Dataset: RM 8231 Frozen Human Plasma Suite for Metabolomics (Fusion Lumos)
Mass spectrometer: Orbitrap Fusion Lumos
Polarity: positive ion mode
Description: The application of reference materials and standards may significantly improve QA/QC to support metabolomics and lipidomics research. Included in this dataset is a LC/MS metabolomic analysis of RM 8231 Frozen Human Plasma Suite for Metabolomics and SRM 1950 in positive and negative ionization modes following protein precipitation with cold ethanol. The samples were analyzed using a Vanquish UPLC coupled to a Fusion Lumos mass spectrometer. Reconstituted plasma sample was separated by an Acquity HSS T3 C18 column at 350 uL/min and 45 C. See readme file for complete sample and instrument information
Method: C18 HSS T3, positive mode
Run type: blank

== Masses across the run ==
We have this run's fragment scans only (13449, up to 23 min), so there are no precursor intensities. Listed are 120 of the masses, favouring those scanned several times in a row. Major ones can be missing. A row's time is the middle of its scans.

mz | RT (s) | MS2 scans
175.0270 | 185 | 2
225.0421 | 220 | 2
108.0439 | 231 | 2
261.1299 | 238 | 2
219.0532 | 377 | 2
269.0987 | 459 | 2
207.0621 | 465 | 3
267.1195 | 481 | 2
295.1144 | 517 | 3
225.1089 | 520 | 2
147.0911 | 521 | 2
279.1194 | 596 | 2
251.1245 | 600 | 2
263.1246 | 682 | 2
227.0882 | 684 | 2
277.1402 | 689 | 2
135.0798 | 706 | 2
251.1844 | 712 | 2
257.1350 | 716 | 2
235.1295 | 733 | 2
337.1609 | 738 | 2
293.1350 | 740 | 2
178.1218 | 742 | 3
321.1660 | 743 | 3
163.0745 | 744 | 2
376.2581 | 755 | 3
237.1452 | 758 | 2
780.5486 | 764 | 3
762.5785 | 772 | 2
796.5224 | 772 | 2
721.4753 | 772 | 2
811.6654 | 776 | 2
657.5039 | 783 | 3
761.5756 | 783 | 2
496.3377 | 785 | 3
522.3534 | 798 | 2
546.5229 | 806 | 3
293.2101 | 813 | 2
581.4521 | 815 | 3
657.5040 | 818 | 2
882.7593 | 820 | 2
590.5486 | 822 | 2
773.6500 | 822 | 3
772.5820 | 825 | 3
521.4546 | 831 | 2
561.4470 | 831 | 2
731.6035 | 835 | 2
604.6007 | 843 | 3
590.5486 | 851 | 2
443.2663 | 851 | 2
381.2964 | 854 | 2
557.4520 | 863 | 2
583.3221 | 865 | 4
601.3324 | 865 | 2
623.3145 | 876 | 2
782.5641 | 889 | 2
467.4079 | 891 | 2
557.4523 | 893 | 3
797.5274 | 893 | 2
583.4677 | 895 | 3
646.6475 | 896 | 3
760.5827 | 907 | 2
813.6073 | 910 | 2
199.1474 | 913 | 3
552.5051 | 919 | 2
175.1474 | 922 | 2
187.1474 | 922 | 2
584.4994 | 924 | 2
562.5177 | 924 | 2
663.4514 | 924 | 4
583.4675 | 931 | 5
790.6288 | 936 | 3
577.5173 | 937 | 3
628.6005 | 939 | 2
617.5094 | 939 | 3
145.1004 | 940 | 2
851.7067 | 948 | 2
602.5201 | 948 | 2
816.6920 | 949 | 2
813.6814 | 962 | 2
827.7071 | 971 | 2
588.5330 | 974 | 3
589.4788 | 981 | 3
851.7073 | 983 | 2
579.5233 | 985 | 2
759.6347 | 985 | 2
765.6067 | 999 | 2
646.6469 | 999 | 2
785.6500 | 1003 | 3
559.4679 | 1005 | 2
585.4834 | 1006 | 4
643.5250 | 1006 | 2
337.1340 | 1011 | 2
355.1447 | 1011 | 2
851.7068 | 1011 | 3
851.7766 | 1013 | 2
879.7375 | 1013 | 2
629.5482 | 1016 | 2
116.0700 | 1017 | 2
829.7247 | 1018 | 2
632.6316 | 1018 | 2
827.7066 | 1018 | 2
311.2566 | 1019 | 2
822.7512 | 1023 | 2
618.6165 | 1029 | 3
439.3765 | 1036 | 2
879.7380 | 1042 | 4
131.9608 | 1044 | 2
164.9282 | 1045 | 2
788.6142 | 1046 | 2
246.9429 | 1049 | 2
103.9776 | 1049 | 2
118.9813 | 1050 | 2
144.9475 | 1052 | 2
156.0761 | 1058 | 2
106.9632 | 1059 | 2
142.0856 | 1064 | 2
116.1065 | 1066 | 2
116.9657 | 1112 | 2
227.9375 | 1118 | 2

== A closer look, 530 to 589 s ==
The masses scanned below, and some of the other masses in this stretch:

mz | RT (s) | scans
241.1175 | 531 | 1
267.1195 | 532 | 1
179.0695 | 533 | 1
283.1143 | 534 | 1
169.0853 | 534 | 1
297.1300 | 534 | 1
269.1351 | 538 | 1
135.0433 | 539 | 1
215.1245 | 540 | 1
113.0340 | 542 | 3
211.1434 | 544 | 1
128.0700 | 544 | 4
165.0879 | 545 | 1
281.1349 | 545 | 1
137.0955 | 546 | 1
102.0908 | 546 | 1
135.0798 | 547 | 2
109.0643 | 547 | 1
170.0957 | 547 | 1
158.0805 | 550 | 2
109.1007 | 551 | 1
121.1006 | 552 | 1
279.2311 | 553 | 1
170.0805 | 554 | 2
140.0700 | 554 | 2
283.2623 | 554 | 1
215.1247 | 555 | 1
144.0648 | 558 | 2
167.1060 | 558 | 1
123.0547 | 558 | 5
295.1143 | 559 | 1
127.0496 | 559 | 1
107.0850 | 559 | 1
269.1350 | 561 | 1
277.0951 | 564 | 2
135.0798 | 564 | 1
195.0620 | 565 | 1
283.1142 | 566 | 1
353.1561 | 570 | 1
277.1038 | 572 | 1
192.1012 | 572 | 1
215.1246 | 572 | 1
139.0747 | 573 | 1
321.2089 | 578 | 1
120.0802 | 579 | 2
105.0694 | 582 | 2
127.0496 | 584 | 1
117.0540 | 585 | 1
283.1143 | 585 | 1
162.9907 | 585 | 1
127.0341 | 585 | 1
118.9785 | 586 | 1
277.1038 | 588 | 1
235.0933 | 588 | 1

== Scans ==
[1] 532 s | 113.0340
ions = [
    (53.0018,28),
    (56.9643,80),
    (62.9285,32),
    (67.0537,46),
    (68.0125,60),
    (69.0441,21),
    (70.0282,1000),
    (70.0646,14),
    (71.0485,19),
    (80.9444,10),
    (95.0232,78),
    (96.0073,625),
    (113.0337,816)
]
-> [M+H]+ of C4H4N2O2; best candidate, uncertain: Uracil, O=c1cc[nH]c(=O)[nH]1.
Annotated peaks:
  68.0125 = C3H2NO+ loss of CH3NO
  70.0282 = C3H4NO+ loss of HNCO
  95.0232 = C4H3N2O+ loss of H2O
  96.0073 = C4H2NO2+ loss of NH3
  113.0337 = precursor
Possible structures for C4H4N2O2 [M+H]+ (probability):
  Uracil, O=c1cc[nH]c(=O)[nH]1, p=61%
  not listed, p=39%

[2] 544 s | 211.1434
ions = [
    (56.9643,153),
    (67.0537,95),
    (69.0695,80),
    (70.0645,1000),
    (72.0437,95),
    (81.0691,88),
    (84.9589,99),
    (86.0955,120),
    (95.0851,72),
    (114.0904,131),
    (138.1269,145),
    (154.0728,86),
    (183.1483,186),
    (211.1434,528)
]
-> Formula C11H18N2O2, ion [M+H]+. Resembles Cyclo(proline-leucine) (CC(C)CC1NC(=O)C2CCCN2C1=O) but not peak for peak; possibly an isomer. Belongs to Organic acids and derivatives > Carboxylic acids and derivatives.
Annotated peaks:
  70.0645 = C4H8N+
  72.0437 = C3H6NO+
  86.0955 = C5H12N+
  114.0904 = C6H12NO+ loss of C5H7NO
  138.1269 = C9H16N+ loss of C2H3NO2
  183.1483 = C10H19N2O+ loss of CO
  211.1434 = precursor

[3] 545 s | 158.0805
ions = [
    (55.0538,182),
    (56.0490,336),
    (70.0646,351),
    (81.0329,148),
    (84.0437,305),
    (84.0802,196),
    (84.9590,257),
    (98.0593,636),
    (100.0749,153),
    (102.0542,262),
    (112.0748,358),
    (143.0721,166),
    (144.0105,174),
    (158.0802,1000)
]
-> The ion is C7H12NO3+.
Annotated peaks:
  55.0538 = C4H7+
  56.0490 = C3H6N+
  70.0646 = C4H8N+ loss of C3H4O3
  81.0329 = C5H5O+ loss of C2H7NO2
  84.0437 = C4H6NO+ loss of C3H6O2
  84.0802 = C5H10N+ loss of C2H2O3
  98.0593 = C5H8NO+ loss of C2H4O2
  100.0749 = C5H10NO+ loss of C2H2O2
  102.0542 = C4H8NO2+ loss of C3H4O
  112.0748 = C6H10NO+ loss of CH2O2
  158.0802 = precursor

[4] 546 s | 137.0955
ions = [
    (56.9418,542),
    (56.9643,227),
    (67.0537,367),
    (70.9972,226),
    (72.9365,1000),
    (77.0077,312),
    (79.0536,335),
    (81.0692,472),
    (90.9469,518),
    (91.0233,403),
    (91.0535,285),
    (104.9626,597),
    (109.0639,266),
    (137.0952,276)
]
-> Tentative composition C9H13O+. This spectrum alone may not be enough to confirm it. Much of the strong signal is not assigned to this ion.

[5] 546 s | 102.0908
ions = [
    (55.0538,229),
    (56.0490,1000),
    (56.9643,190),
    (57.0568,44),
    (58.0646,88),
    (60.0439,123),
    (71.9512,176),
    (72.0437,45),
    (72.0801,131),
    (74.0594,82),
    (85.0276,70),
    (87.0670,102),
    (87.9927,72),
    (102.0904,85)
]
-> The ion is C5H12NO+.
Annotated peaks:
  55.0538 = C4H7+ loss of CH5NO
  56.0490 = C3H6N+ loss of C2H6O
  58.0646 = C3H8N+ loss of C2H4O
  60.0439 = C2H6NO+ loss of C3H6
  72.0437 = C3H6NO+ loss of C2H6
  72.0801 = C4H10N+ loss of CH2O
  74.0594 = C3H8NO+ loss of C2H4
  102.0904 = precursor

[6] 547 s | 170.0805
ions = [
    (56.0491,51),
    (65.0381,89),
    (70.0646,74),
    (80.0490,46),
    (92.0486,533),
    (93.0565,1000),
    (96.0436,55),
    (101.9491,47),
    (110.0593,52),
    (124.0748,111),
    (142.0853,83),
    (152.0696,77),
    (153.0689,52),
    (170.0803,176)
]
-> C8H12NO3+; most likely C8H11NO3 as [M+H]+. No structure assigned.
Annotated peaks:
  56.0491 = C3H6N+
  65.0381 = C5H5+
  70.0646 = C4H8N+
  80.0490 = C5H6N+ loss of C3H6O3
  92.0486 = C6H6N+ loss of C2H6O3
  93.0565 = C6H7N+•
  96.0436 = C5H6NO+ loss of C3H6O2
  110.0593 = C6H8NO+ loss of C2H4O2
  124.0748 = C7H10NO+ loss of CH2O2
  142.0853 = C7H12NO2+ loss of CO
  152.0696 = C8H10NO2+ loss of H2O
  170.0803 = precursor
Possible structures for C8H11NO3 [M+H]+ (probability):
  pyridoxine, Cc1ncc(CO)c(CO)c1O, p=12%
  2-hydroxy-1-[1-(2-hydroxyethyl)pyrrol-2-yl]ethanone, O=C(CO)c1cccn1CCO, p=6%
  7-(hydroxymethyl)-2,3-dihydro-1H-pyrrolizine-1,2-diol, OCc1ccn2c1C(O)C(O)C2, p=4%
  not listed, p=78%

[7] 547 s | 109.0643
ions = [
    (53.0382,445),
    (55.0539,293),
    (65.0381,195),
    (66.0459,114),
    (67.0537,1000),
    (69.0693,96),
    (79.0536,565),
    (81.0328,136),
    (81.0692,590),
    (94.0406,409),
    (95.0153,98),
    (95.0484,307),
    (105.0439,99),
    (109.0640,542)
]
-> The ion is C7H9O+.
Annotated peaks:
  53.0382 = C4H5+ loss of C3H4O
  55.0539 = C4H7+ loss of C3H2O
  65.0381 = C5H5+ loss of C2H4O
  67.0537 = C5H7+ loss of C2H2O
  79.0536 = C6H7+ loss of CH2O
  81.0328 = C5H5O+ loss of C2H4
  81.0692 = C6H9+ loss of CO
  94.0406 = C6H6O+•
  95.0484 = C6H7O+ loss of CH2
  109.0640 = precursor

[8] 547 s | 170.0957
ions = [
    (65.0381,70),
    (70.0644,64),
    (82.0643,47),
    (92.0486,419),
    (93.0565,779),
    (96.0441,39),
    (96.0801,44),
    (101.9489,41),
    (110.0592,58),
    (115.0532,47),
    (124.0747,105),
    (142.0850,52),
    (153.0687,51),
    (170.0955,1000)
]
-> The ion is C12H12N+.
Annotated peaks:
  65.0381 = C5H5+
  70.0644 = C4H8N+
  82.0643 = C5H8N+ loss of C7H4
  92.0486 = C6H6N+ loss of C6H6
  93.0565 = C6H7N+•
  115.0532 = C9H7+ loss of C3H5N
  153.0687 = C12H9+ loss of NH3
  170.0955 = precursor

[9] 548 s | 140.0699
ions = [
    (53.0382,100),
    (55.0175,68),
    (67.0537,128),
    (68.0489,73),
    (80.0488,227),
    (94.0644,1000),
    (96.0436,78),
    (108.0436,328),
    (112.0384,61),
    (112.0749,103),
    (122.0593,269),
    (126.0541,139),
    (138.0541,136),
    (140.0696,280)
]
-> The ion is C7H10NO2+.
Annotated peaks:
  53.0382 = C4H5+ loss of C3H5NO2
  55.0175 = C3H3O+ loss of C4H7NO
  67.0537 = C5H7+ loss of C2H3NO2
  68.0489 = C4H6N+ loss of C3H4O2
  80.0488 = C5H6N+ loss of C2H4O2
  94.0644 = C6H8N+ loss of CH2O2
  96.0436 = C5H6NO+ loss of C2H4O
  108.0436 = C6H6NO+ loss of CH4O
  112.0384 = C5H6NO2+ loss of C2H4
  112.0749 = C6H10NO+ loss of CO
  122.0593 = C7H8NO+ loss of H2O
  126.0541 = C6H8NO2+ loss of CH2
  140.0696 = precursor
Possible structures (probability):
  deferiprone, Cc1c(O)c(=O)ccn1C as [M+H]+, p=7%
  5-(hydroxymethyl)-1-methylpyrrole-2-carbaldehyde, Cn1c(C=O)ccc1CO as [M+H]+, p=6%
  1,4-dimethylpyridin-1-ium-2,3-diol, Cc1cc[n+](C)c(O)c1O as [M+H]+, p=3%
  not listed, p=84%

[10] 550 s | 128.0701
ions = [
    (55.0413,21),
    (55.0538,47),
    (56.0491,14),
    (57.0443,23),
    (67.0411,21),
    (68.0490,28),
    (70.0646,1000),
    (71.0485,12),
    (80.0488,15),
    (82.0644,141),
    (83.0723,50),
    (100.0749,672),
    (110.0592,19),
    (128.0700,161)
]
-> The ion is C6H10NO2+.
Annotated peaks:
  55.0538 = C4H7+ loss of C2H3NO2
  70.0646 = C4H8N+ loss of C2H2O2
  82.0644 = C5H8N+ loss of CH2O2
  100.0749 = C5H10NO+ loss of CO
  128.0700 = precursor
Possible structures for C6H9NO2 [M+H]+ (probability):
  5,6,7,7a-tetrahydro-3H-pyrrolo[1,2-c][1,3]oxazol-1-one, O=C1OCN2CCCC12, p=21%
  not listed, p=79%

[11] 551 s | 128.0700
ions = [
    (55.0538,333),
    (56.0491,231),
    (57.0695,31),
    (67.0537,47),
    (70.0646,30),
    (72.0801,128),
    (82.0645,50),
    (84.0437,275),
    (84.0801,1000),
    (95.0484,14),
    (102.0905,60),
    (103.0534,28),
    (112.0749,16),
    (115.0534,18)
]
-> The ion is C6H10NO2+.
Annotated peaks:
  55.0538 = C4H7+ loss of C2H3NO2
  56.0491 = C3H6N+ loss of C3H4O2
  67.0537 = C5H7+ loss of CH3NO2
  72.0801 = C4H10N+ loss of C2O2
  82.0645 = C5H8N+ loss of CH2O2
  84.0437 = C4H6NO+ loss of C2H4O
  84.0801 = C5H10N+ loss of CO2

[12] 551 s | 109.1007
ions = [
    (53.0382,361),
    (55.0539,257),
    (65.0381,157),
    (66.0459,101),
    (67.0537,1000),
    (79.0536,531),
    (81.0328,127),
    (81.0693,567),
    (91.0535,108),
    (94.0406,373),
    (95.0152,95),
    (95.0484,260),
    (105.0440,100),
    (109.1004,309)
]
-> The ion is C8H13+.
Annotated peaks:
  53.0382 = C4H5+ loss of C4H8
  55.0539 = C4H7+ loss of C4H6
  65.0381 = C5H5+ loss of C3H8
  67.0537 = C5H7+ loss of C3H6
  79.0536 = C6H7+ loss of C2H6
  81.0693 = C6H9+ loss of C2H4
  109.1004 = precursor

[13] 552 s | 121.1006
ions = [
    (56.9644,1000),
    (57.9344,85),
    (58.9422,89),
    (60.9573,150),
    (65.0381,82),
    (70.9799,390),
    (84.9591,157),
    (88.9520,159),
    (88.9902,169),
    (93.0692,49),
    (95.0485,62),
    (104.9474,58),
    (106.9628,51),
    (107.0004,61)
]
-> The ion is C9H13+. Possibly formed in the source. Much of the strong signal is not assigned to this ion.

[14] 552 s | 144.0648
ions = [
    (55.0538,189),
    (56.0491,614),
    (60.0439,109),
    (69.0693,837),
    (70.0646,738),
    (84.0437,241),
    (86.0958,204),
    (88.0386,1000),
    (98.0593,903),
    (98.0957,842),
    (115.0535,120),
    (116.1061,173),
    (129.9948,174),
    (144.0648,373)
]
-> The ion is C6H10NO3+.
Annotated peaks:
  55.0538 = C4H7+ loss of C2H3NO3
  56.0491 = C3H6N+ loss of C3H4O3
  60.0439 = C2H6NO+ loss of C4H4O2
  69.0693 = C5H9+ loss of CHNO3
  70.0646 = C4H8N+ loss of C2H2O3
  84.0437 = C4H6NO+ loss of C2H4O2
  88.0386 = C3H6NO2+ loss of C3H4O
  98.0593 = C5H8NO+ loss of CH2O2
  144.0648 = precursor

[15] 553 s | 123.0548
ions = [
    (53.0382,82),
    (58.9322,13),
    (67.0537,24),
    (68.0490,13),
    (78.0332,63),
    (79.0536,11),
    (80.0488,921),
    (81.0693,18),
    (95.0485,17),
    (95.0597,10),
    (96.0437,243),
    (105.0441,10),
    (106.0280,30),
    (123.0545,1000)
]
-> Neutral formula C6H6N2O ([M+H]+); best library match Nicotinamide, SMILES O=C(N)c1cccnc1.
Annotated peaks:
  53.0382 = C4H5+ loss of C2H2N2O
  68.0490 = C4H6N+ loss of C2HNO
  78.0332 = C5H4N+ loss of CH3NO
  80.0488 = C5H6N+ loss of HNCO
  96.0437 = C5H6NO+ loss of HCN
  105.0441 = C6H5N2+ loss of H2O
  106.0280 = C6H4NO+ loss of NH3
  123.0545 = precursor

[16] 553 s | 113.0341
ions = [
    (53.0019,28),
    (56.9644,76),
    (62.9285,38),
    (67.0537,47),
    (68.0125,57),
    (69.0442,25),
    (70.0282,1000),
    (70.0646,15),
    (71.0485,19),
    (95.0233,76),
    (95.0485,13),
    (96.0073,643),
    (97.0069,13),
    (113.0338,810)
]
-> C4H5N2O2+; most likely C4H4N2O2 as [M+H]+. No structure assigned. Class: Diazines.
Annotated peaks:
  68.0125 = C3H2NO+ loss of CH3NO
  70.0282 = C3H4NO+ loss of HNCO
  95.0233 = C4H3N2O+ loss of H2O
  96.0073 = C4H2NO2+ loss of NH3
  113.0338 = precursor
Possible structures for C4H4N2O2 [M+H]+ (probability):
  Uracil, O=c1cc[nH]c(=O)[nH]1, p=41%
  not listed, p=59%

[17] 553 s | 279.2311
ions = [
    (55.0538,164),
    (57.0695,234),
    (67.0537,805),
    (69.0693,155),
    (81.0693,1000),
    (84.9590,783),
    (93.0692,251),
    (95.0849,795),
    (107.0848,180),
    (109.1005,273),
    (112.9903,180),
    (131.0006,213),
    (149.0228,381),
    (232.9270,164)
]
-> Tentative composition C18H31O2+.
Annotated peaks:
  55.0538 = C4H7+
  57.0695 = C4H9+
  67.0537 = C5H7+
  69.0693 = C5H9+
  81.0693 = C6H9+
  93.0692 = C7H9+
  95.0849 = C7H11+
  107.0848 = C8H11+
  109.1005 = C8H13+

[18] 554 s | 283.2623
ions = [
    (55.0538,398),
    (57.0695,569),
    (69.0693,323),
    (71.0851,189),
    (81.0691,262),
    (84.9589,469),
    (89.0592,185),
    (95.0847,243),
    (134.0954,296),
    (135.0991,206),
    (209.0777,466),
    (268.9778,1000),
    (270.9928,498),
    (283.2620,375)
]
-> The ion is C18H35O2+.

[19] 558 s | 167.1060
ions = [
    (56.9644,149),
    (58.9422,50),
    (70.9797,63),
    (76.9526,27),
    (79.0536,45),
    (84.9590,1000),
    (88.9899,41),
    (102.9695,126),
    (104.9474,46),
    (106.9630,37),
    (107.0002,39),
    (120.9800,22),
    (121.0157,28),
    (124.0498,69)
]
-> C10H15O2+; most likely C10H14O2 as [M+H]+. No structure assigned. Much of the strong signal is not assigned to this ion.

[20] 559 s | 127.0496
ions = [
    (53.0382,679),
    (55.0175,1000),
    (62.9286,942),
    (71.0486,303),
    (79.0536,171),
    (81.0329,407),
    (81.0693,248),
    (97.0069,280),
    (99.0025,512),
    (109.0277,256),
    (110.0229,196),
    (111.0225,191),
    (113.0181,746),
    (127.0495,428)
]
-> Tentative composition C5H7N2O2+. This spectrum alone may not be enough to confirm it.

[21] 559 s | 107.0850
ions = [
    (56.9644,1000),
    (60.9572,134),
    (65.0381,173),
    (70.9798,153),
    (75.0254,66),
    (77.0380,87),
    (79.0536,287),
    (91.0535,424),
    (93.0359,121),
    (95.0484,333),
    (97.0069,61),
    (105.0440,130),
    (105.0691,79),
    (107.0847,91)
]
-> The ion is C8H11+. Possibly formed in the source. Much of the strong signal is not assigned to this ion.

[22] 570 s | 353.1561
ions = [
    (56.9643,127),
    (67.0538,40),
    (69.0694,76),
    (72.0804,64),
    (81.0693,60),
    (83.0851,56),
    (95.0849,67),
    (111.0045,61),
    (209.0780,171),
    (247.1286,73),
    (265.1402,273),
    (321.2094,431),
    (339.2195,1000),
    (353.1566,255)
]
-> Tentative composition C16H26NaO7+. This spectrum alone may not be enough to confirm it. Much of the strong signal is not assigned to this ion.

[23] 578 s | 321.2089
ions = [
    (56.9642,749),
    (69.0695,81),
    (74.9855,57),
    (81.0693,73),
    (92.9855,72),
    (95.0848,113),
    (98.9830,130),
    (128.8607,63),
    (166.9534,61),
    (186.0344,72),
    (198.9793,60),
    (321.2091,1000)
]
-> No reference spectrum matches. Formula: undetermined. By mass alone: 95.0848 C7H11+, 81.0693 C6H9+, 69.0695 C5H9+.

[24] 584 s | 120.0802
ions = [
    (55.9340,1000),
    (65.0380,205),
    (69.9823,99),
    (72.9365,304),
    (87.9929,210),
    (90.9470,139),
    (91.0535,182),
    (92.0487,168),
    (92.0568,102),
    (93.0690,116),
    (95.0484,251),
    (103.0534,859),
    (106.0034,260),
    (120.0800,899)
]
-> The ion is C8H10N+.

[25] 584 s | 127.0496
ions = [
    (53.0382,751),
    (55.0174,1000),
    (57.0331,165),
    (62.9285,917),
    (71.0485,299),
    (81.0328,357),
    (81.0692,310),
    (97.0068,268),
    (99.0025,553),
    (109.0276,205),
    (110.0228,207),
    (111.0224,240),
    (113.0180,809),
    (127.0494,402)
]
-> Tentative composition C5H7N2O2+. This spectrum alone may not be enough to confirm it.

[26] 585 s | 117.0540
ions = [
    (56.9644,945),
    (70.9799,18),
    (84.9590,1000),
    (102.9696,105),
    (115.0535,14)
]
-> Tentative composition C5H9O3+. This spectrum alone may not be enough to confirm it. Much of the strong signal is not assigned to this ion.

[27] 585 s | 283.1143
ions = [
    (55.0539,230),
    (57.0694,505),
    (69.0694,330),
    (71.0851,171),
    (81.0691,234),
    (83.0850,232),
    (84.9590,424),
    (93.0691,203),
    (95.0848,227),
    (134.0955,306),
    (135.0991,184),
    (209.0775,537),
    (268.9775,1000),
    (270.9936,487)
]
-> Tentative composition C12H20NaO6+. This spectrum alone may not be enough to confirm it.
Annotated peaks:
  55.0539 = C4H7+
  57.0694 = C4H9+
  69.0694 = C5H9+
  71.0851 = C5H11+
  81.0691 = C6H9+
  83.0850 = C6H11+
  93.0691 = C7H9+
  95.0848 = C7H11+
  209.0775 = C9H14NaO4+ loss of C3H6O2

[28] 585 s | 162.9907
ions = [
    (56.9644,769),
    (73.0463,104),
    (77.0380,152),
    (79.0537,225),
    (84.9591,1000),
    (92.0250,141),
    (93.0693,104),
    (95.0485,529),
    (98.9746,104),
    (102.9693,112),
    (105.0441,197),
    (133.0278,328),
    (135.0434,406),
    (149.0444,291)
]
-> Likely calcium adduct ion: CaC3H7O5+.

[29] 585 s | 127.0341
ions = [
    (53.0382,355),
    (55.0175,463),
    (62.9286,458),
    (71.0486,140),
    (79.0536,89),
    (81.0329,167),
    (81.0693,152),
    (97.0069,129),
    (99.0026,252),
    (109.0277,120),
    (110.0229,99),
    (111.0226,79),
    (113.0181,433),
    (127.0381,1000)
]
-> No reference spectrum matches. Formula: undetermined. Neutral losses: C2H4 to 99.0026. By mass alone: 71.0486 C4H7O+.

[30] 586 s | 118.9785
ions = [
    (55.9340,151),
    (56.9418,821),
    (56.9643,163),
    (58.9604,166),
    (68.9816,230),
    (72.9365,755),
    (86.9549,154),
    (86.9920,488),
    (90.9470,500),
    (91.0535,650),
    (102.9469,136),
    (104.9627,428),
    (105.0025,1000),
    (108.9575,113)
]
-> Likely iron adduct ion: FeC2H7O2+.

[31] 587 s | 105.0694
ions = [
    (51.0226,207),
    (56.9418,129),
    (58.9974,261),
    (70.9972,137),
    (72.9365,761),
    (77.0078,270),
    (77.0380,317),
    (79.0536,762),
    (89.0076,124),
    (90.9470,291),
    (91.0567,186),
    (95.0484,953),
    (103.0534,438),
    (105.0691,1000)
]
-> Tentative composition C8H9+.

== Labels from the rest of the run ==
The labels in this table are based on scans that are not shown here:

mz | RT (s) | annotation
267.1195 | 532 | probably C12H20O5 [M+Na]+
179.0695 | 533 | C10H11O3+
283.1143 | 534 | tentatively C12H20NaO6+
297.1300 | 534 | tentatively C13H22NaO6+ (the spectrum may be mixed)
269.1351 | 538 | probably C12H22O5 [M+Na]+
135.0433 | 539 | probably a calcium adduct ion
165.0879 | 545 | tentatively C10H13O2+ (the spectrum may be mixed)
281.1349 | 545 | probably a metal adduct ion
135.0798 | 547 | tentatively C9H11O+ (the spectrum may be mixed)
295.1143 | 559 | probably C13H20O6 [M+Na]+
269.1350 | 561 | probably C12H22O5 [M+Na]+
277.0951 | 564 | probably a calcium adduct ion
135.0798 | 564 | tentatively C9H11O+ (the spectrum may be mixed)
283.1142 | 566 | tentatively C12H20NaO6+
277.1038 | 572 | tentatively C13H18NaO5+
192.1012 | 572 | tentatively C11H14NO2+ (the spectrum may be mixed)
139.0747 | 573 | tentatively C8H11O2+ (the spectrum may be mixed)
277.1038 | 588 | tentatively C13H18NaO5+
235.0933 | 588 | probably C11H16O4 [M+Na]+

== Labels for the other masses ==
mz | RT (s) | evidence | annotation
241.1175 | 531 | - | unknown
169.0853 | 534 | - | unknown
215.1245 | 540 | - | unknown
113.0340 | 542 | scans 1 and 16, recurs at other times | tentatively Uracil, C4H4N2O2 [M+H]+ (perhaps background, or a peak's tail)
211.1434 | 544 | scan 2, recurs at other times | tentatively Cyclo(proline-leucine) or an isomer, C11H18N2O2 [M+H]+ (perhaps background, or a peak's tail)
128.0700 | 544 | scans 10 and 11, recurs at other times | C6H10NO2+ (perhaps background, or a peak's tail)
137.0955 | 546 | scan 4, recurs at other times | tentatively C9H13O+ (the spectrum may be mixed) (perhaps background, or a peak's tail)
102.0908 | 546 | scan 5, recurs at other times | C5H12NO+ (perhaps background, or a peak's tail)
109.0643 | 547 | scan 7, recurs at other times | C7H9O+ (perhaps background, or a peak's tail)
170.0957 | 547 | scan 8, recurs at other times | C12H12N+ (perhaps background, or a peak's tail)
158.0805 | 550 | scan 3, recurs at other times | C7H12NO3+ (perhaps background, or a peak's tail)
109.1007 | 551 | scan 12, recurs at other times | C8H13+ (perhaps background, or a peak's tail)
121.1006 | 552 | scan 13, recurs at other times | probably C9H13+ (the spectrum may be mixed) (perhaps background, or a peak's tail)
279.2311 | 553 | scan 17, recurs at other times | tentatively C18H31O2+ (perhaps background, or a peak's tail)
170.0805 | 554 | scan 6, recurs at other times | probably C8H11NO3 [M+H]+ (perhaps background, or a peak's tail)
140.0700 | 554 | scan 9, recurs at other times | C7H10NO2+ (perhaps background, or a peak's tail)
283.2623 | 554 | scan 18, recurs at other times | probably C18H35O2+ (perhaps background, or a peak's tail)
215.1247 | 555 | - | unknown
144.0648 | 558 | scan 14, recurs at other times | C6H10NO3+ (perhaps background, or a peak's tail)
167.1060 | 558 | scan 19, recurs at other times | probably C10H14O2 [M+H]+ (the spectrum may be mixed) (perhaps background, or a peak's tail)
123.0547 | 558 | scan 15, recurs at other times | putatively Nicotinamide, C6H6N2O [M+H]+ (perhaps background, or a peak's tail)
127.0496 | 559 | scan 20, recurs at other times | tentatively C5H7N2O2+ (perhaps background, or a peak's tail)
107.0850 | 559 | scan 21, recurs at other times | probably C8H11+ (the spectrum may be mixed) (perhaps background, or a peak's tail)
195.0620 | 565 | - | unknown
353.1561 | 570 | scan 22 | tentatively C16H26NaO7+ (the spectrum may be mixed)
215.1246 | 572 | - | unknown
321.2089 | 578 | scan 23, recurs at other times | unknown (perhaps background, or a peak's tail)
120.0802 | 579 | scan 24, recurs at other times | probably C8H10N+ (perhaps background, or a peak's tail)
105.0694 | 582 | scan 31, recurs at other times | tentatively C8H9+ (perhaps background, or a peak's tail)
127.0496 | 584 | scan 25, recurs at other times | tentatively C5H7N2O2+ (perhaps background, or a peak's tail)
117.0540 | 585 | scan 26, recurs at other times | tentatively C5H9O3+ (the spectrum may be mixed) (perhaps background, or a peak's tail)
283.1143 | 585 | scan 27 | tentatively C12H20NaO6+
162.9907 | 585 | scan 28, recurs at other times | probably a calcium adduct ion (perhaps background, or a peak's tail)
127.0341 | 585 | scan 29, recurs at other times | unknown (perhaps background, or a peak's tail)
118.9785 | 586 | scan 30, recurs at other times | probably an iron adduct ion (perhaps background, or a peak's tail)